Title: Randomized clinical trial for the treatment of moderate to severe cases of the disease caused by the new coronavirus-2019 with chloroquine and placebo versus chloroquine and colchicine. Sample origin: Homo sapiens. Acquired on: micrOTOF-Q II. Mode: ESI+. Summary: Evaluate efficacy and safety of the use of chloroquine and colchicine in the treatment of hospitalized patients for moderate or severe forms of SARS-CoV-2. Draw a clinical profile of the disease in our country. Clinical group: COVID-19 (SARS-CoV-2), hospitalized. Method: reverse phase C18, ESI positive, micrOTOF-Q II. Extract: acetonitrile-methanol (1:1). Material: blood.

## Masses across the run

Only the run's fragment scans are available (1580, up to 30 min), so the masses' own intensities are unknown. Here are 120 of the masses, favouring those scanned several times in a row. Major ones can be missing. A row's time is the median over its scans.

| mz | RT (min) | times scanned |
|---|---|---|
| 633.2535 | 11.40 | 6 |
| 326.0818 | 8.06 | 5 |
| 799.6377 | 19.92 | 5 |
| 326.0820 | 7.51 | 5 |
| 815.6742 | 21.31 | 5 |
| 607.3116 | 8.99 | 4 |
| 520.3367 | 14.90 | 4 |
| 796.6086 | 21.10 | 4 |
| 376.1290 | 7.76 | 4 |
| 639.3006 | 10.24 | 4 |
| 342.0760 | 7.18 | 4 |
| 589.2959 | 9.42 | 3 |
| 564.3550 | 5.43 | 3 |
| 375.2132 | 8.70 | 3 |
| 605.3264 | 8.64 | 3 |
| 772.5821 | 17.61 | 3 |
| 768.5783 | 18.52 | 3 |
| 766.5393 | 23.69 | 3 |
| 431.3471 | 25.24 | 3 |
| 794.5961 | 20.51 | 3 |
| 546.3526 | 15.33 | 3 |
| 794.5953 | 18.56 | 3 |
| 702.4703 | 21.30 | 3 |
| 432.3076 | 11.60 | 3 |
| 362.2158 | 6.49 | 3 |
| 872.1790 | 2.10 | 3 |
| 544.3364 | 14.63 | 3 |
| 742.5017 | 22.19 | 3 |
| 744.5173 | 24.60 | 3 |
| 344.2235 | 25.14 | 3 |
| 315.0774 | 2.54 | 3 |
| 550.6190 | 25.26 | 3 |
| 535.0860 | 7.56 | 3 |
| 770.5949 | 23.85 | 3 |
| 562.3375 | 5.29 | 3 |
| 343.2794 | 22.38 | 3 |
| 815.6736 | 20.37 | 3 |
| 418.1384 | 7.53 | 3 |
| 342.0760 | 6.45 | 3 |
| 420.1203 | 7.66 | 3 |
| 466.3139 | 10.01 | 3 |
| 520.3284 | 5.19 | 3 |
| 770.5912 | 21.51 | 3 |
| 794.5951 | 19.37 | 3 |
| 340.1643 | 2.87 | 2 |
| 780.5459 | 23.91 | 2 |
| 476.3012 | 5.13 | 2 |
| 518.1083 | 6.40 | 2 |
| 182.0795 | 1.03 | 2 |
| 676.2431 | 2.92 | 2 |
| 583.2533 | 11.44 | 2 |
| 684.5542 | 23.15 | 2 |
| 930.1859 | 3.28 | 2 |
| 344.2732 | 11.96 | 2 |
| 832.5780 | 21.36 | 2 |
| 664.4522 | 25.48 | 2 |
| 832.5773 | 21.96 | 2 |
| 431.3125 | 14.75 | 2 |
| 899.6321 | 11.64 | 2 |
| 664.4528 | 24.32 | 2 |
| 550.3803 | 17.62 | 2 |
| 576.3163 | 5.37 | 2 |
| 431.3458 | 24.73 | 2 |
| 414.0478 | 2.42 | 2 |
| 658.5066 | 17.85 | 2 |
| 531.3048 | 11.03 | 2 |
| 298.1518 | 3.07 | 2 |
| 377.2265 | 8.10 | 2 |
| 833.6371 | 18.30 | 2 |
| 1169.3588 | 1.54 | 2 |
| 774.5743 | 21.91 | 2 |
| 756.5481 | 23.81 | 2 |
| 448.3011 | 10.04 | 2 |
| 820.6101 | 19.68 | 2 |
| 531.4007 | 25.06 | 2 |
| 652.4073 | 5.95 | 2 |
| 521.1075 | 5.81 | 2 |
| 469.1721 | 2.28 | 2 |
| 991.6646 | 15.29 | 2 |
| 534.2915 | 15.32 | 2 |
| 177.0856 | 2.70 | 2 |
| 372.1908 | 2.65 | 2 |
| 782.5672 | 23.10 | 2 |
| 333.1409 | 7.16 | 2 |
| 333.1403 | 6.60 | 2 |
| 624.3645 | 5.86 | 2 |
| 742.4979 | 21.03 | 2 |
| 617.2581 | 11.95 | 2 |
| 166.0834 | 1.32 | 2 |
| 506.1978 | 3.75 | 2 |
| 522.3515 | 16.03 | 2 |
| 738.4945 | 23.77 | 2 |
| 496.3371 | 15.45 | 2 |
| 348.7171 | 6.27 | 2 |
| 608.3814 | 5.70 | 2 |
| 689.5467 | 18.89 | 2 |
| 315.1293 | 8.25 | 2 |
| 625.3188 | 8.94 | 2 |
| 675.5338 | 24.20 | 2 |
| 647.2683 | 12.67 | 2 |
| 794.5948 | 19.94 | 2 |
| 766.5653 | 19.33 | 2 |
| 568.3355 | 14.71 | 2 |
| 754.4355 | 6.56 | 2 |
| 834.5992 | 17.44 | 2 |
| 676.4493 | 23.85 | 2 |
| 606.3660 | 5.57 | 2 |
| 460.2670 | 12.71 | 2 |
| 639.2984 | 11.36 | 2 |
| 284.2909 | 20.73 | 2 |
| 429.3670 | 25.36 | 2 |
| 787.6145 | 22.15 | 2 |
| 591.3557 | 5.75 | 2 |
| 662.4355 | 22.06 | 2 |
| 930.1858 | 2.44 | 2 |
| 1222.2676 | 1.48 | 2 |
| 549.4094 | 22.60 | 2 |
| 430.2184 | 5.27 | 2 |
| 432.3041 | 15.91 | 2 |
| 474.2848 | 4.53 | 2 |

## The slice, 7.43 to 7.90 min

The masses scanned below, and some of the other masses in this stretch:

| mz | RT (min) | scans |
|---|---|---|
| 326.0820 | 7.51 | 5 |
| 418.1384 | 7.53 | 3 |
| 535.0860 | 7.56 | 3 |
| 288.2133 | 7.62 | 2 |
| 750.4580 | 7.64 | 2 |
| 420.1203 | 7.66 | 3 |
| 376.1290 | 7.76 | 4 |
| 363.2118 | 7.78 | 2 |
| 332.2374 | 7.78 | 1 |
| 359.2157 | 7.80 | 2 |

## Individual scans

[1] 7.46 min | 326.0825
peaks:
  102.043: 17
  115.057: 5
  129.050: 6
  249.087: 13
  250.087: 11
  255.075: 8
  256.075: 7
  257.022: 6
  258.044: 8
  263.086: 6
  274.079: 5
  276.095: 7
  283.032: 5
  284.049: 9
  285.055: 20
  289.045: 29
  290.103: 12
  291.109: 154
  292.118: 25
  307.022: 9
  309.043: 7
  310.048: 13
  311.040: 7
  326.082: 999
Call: Tentative composition C18H14ClFN3+. This scan alone may not settle the call.

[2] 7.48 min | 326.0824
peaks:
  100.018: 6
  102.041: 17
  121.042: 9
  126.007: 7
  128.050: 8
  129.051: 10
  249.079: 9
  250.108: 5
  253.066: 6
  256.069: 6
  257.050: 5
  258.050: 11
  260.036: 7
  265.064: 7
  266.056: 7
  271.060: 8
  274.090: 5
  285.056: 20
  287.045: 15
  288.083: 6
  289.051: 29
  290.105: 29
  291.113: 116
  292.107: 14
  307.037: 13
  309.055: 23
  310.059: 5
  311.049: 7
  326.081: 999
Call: Tentatively Midazolam, Cc1ncc2n1-c1ccc(Cl)cc1C(c1ccccc1F)=NC2 (C18H13ClFN3, [M+H]+). This scan alone may not settle the call.
Ranked candidates for C18H13ClFN3 [M+H]+: Midazolam, Cc1ncc2n1-c1ccc(Cl)cc1C(c1ccccc1F)=NC2: 56%; none of these: 44%
Assigned peaks: 128.050 C9H6N+; 257.050 C16H11ClF+ (C2H3N3 lost); 260.036 C13H8ClFN3+ (C5H6 lost); 285.056 C16H11ClFN2+ (C2H3N lost); 309.055 C18H11ClFN2+ (NH3 lost); 326.081 C18H14ClFN3+ precursor

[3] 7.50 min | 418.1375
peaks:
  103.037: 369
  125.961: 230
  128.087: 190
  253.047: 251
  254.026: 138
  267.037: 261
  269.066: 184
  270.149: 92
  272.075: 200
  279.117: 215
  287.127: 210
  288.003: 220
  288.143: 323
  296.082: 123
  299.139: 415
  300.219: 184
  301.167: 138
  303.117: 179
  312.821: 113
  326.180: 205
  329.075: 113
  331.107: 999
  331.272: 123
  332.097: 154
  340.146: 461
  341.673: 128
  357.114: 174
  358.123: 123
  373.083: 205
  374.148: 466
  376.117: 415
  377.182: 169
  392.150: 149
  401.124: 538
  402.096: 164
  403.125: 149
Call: C21H18F3N3O3, seen as [M+H]+; assigned to Temafloxacin, CC1CN(c2cc3c(cc2F)c(=O)c(C(=O)O)cn3-c2ccc(F)cc2F)CCN1. Likely class: Quinolines and derivatives.
Ranked candidates for C21H18F3N3O3 [M+H]+: Temafloxacin, CC1CN(c2cc3c(cc2F)c(=O)c(C(=O)O)cn3-c2ccc(F)cc2F)CCN1: 100%; none of these: 0%
Assigned peaks: 128.087 C7H11FN+; 299.139 C17H19N2O3+; 331.107 C18H14F3N2O+ (C3H5NO2 lost); 340.146 C19H19FN3O2+ (C2F2O lost); 358.123 C20H18F2NO3+ (CHFN2 lost); 374.148 C20H19F3N3O+ (CO2 lost); 376.117 C20H17F3NO3+ (CH2N2 lost)

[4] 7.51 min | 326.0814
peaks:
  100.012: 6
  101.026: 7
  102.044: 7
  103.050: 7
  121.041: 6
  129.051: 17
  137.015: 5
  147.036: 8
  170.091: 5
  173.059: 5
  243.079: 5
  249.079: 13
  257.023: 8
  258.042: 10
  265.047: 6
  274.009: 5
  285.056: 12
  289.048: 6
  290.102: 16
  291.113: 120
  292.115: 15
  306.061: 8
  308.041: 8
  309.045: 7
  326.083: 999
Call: Tentatively Midazolam, Cc1ncc2n1-c1ccc(Cl)cc1C(c1ccccc1F)=NC2 (C18H13ClFN3, [M+H]+). This scan alone may not settle the call.
Ranked candidates for C18H13ClFN3 [M+H]+: Midazolam, Cc1ncc2n1-c1ccc(Cl)cc1C(c1ccccc1F)=NC2: 57%; none of these: 43%
Assigned peaks: 137.015 C8H6Cl+; 285.056 C16H11ClFN2+ (C2H3N lost); 326.083 C18H14ClFN3+ precursor

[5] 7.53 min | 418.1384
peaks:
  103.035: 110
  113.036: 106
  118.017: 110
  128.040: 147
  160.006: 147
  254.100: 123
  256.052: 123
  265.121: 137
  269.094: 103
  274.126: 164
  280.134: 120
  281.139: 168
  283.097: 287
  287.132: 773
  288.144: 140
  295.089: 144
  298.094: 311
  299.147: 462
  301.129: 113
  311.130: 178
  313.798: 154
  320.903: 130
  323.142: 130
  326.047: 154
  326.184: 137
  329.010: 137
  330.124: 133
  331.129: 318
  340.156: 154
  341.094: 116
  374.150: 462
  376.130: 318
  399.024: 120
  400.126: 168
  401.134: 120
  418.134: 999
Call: C21H18F3N3O3, seen as [M+H]+; assigned to Temafloxacin, CC1CN(c2cc3c(cc2F)c(=O)c(C(=O)O)cn3-c2ccc(F)cc2F)CCN1. This scan alone may not settle the call.
Ranked candidates for C21H18F3N3O3 [M+H]+: Temafloxacin, CC1CN(c2cc3c(cc2F)c(=O)c(C(=O)O)cn3-c2ccc(F)cc2F)CCN1: 93%; none of these: 7%
Assigned peaks: 103.035 C5H5F2+; 298.094 C19H12N3O+; 331.129 C20H18F3O+ (CHN3O2 lost); 374.150 C20H19F3N3O+ (CO2 lost); 400.126 C21H17F3N3O2+ (H2O lost); 418.134 C21H19F3N3O3+ precursor

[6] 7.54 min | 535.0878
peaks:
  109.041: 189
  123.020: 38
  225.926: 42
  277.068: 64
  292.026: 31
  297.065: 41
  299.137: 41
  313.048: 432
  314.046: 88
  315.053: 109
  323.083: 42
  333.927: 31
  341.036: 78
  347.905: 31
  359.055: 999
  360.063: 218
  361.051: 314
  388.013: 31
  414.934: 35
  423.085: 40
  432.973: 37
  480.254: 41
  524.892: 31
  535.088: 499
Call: Tentative composition C24H21ClFN2O9+.

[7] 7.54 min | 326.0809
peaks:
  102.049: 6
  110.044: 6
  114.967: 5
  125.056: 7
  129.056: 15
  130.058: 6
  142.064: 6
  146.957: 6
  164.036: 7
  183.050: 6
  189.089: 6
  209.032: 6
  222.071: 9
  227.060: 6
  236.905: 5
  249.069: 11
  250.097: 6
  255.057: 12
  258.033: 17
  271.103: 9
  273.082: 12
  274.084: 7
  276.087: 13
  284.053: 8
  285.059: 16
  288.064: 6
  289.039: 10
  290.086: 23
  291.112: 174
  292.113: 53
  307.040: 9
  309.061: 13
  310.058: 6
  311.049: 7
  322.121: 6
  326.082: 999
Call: The ion is C18H14ClFN3+. This scan alone may not settle the call.

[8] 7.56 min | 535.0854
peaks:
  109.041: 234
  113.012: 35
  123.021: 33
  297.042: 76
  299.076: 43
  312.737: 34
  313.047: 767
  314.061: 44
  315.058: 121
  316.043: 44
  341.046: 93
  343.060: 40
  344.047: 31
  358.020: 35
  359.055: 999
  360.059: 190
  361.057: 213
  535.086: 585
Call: Tentative composition C24H21ClFN2O9+.

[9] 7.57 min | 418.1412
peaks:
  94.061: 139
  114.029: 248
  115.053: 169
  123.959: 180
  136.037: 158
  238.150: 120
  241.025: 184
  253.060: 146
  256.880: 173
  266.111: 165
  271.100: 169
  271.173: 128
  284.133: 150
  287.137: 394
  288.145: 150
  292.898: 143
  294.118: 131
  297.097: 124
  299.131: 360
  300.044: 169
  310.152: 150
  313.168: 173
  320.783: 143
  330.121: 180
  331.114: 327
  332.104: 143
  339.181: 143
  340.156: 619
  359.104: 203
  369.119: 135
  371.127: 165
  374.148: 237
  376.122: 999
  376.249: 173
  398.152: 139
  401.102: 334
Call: Ranked ion formulas (unconfirmed): C20H24N3O5S+, score 0.41.

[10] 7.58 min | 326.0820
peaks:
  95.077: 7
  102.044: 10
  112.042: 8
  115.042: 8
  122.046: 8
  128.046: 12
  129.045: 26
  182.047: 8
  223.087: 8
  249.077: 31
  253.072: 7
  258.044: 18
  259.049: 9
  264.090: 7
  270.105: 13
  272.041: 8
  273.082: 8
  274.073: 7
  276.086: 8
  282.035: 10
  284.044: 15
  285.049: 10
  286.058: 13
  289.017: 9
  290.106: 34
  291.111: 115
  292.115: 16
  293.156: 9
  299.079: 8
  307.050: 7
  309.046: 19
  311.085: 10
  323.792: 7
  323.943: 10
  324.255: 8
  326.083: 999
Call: Tentative composition C18H14ClFN3+.

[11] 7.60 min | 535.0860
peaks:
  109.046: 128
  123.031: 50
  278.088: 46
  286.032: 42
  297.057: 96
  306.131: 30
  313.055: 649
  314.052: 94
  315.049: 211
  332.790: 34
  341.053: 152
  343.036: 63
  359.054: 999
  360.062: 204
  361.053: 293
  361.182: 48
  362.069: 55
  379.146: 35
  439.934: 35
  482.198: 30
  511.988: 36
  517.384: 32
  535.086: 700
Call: Tentative composition C24H21ClFN2O9+.
Assigned peaks: 109.046 C7H6F+; 123.031 C3H8ClN2O+; 314.052 C12H12NO9+; 535.086 C24H21ClFN2O9+ precursor

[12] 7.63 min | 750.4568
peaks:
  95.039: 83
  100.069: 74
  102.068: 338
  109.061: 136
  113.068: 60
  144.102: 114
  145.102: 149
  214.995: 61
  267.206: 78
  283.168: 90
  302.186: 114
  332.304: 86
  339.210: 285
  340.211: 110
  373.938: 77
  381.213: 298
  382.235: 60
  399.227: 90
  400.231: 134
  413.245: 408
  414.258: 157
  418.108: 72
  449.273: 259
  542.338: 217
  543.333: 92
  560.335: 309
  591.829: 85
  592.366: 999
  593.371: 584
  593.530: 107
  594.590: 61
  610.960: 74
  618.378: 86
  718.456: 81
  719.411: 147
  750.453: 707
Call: Neutral losses: CH5N to 719.411. Ranked ion formulas (unconfirmed): C44H64NO9+, score 0.10.

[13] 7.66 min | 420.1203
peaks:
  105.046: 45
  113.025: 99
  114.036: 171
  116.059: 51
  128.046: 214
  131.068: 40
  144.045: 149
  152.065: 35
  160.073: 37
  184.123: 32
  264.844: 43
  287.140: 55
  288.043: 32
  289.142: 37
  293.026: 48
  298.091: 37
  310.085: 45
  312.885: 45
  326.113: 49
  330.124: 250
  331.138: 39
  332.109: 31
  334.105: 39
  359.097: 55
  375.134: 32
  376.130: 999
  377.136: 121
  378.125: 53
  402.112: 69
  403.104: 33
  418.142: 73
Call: Neutral losses: CO2 to 376.130. Ranked ion formulas (unconfirmed): C19H22N3O6S+, score 0.40.

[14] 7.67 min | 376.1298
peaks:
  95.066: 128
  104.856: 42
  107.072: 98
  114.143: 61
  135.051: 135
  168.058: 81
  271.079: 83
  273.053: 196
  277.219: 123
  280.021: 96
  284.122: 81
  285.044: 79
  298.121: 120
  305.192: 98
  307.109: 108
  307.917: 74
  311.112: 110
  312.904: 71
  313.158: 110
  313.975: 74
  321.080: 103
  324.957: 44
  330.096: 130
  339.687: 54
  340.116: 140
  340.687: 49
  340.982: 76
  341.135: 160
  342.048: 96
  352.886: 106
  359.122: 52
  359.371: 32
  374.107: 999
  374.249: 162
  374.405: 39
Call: The ion is C18H22N3O4S+. This scan alone may not settle the call.

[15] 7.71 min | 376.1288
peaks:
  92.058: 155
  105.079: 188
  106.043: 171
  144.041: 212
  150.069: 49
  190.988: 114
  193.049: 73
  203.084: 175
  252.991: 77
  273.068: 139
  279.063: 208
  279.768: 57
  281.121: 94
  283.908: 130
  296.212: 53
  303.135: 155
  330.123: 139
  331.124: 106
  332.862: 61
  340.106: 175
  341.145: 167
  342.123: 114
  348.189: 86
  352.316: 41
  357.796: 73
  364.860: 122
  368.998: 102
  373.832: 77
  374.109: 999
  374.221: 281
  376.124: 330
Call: Tentative composition C18H22N3O4S+. This scan alone may not settle the call. Much of the strong signal is not assigned to this ion.

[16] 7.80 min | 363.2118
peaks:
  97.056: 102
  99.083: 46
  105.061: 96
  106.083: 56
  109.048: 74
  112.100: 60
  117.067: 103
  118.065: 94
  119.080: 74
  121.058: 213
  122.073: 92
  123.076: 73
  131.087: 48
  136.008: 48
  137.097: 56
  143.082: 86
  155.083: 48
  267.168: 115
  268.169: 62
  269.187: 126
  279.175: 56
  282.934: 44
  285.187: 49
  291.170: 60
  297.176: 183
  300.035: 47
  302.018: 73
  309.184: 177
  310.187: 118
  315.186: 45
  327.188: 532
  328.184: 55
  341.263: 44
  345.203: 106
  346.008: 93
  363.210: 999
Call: Neutral losses: H2O to 345.203, 2 H2O to 327.188. Low-mass fragments fit 119.080 C4H11N2O2+. Ranked ion formulas (unconfirmed): C17H27N6O3+, score 0.13.

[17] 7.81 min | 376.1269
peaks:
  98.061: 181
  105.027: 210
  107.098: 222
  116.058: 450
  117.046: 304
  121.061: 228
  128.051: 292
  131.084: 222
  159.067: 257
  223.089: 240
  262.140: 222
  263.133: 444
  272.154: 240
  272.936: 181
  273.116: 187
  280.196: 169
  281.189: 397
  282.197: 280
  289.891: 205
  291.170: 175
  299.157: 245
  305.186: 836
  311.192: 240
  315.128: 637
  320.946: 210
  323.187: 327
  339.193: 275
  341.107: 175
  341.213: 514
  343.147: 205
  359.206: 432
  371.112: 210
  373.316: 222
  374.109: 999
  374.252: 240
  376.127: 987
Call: Low-mass fragments fit 98.061 C5H8NO+.

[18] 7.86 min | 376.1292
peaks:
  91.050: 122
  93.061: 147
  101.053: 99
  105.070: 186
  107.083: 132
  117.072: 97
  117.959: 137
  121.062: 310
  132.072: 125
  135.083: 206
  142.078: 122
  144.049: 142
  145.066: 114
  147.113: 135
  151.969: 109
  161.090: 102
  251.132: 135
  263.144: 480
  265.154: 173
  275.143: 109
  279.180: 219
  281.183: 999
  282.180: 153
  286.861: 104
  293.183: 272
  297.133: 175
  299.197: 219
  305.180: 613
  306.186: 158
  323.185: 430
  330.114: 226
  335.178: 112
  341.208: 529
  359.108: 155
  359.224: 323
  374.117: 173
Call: Tentative composition C18H22N3O4S+. This scan alone may not settle the call. Much of the strong signal is not assigned to this ion.

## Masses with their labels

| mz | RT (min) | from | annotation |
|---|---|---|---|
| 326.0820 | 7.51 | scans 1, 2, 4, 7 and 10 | tentatively Midazolam, C18H13ClFN3 [M+H]+ |
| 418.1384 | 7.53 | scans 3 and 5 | Temafloxacin, C21H18F3N3O3 [M+H]+ |
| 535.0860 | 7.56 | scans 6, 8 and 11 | tentatively C24H21ClFN2O9+ |
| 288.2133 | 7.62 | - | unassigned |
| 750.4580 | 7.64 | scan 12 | unassigned |
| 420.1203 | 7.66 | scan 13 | unassigned |
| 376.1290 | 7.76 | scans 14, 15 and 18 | probably C18H22N3O4S+ |
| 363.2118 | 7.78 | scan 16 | unassigned |
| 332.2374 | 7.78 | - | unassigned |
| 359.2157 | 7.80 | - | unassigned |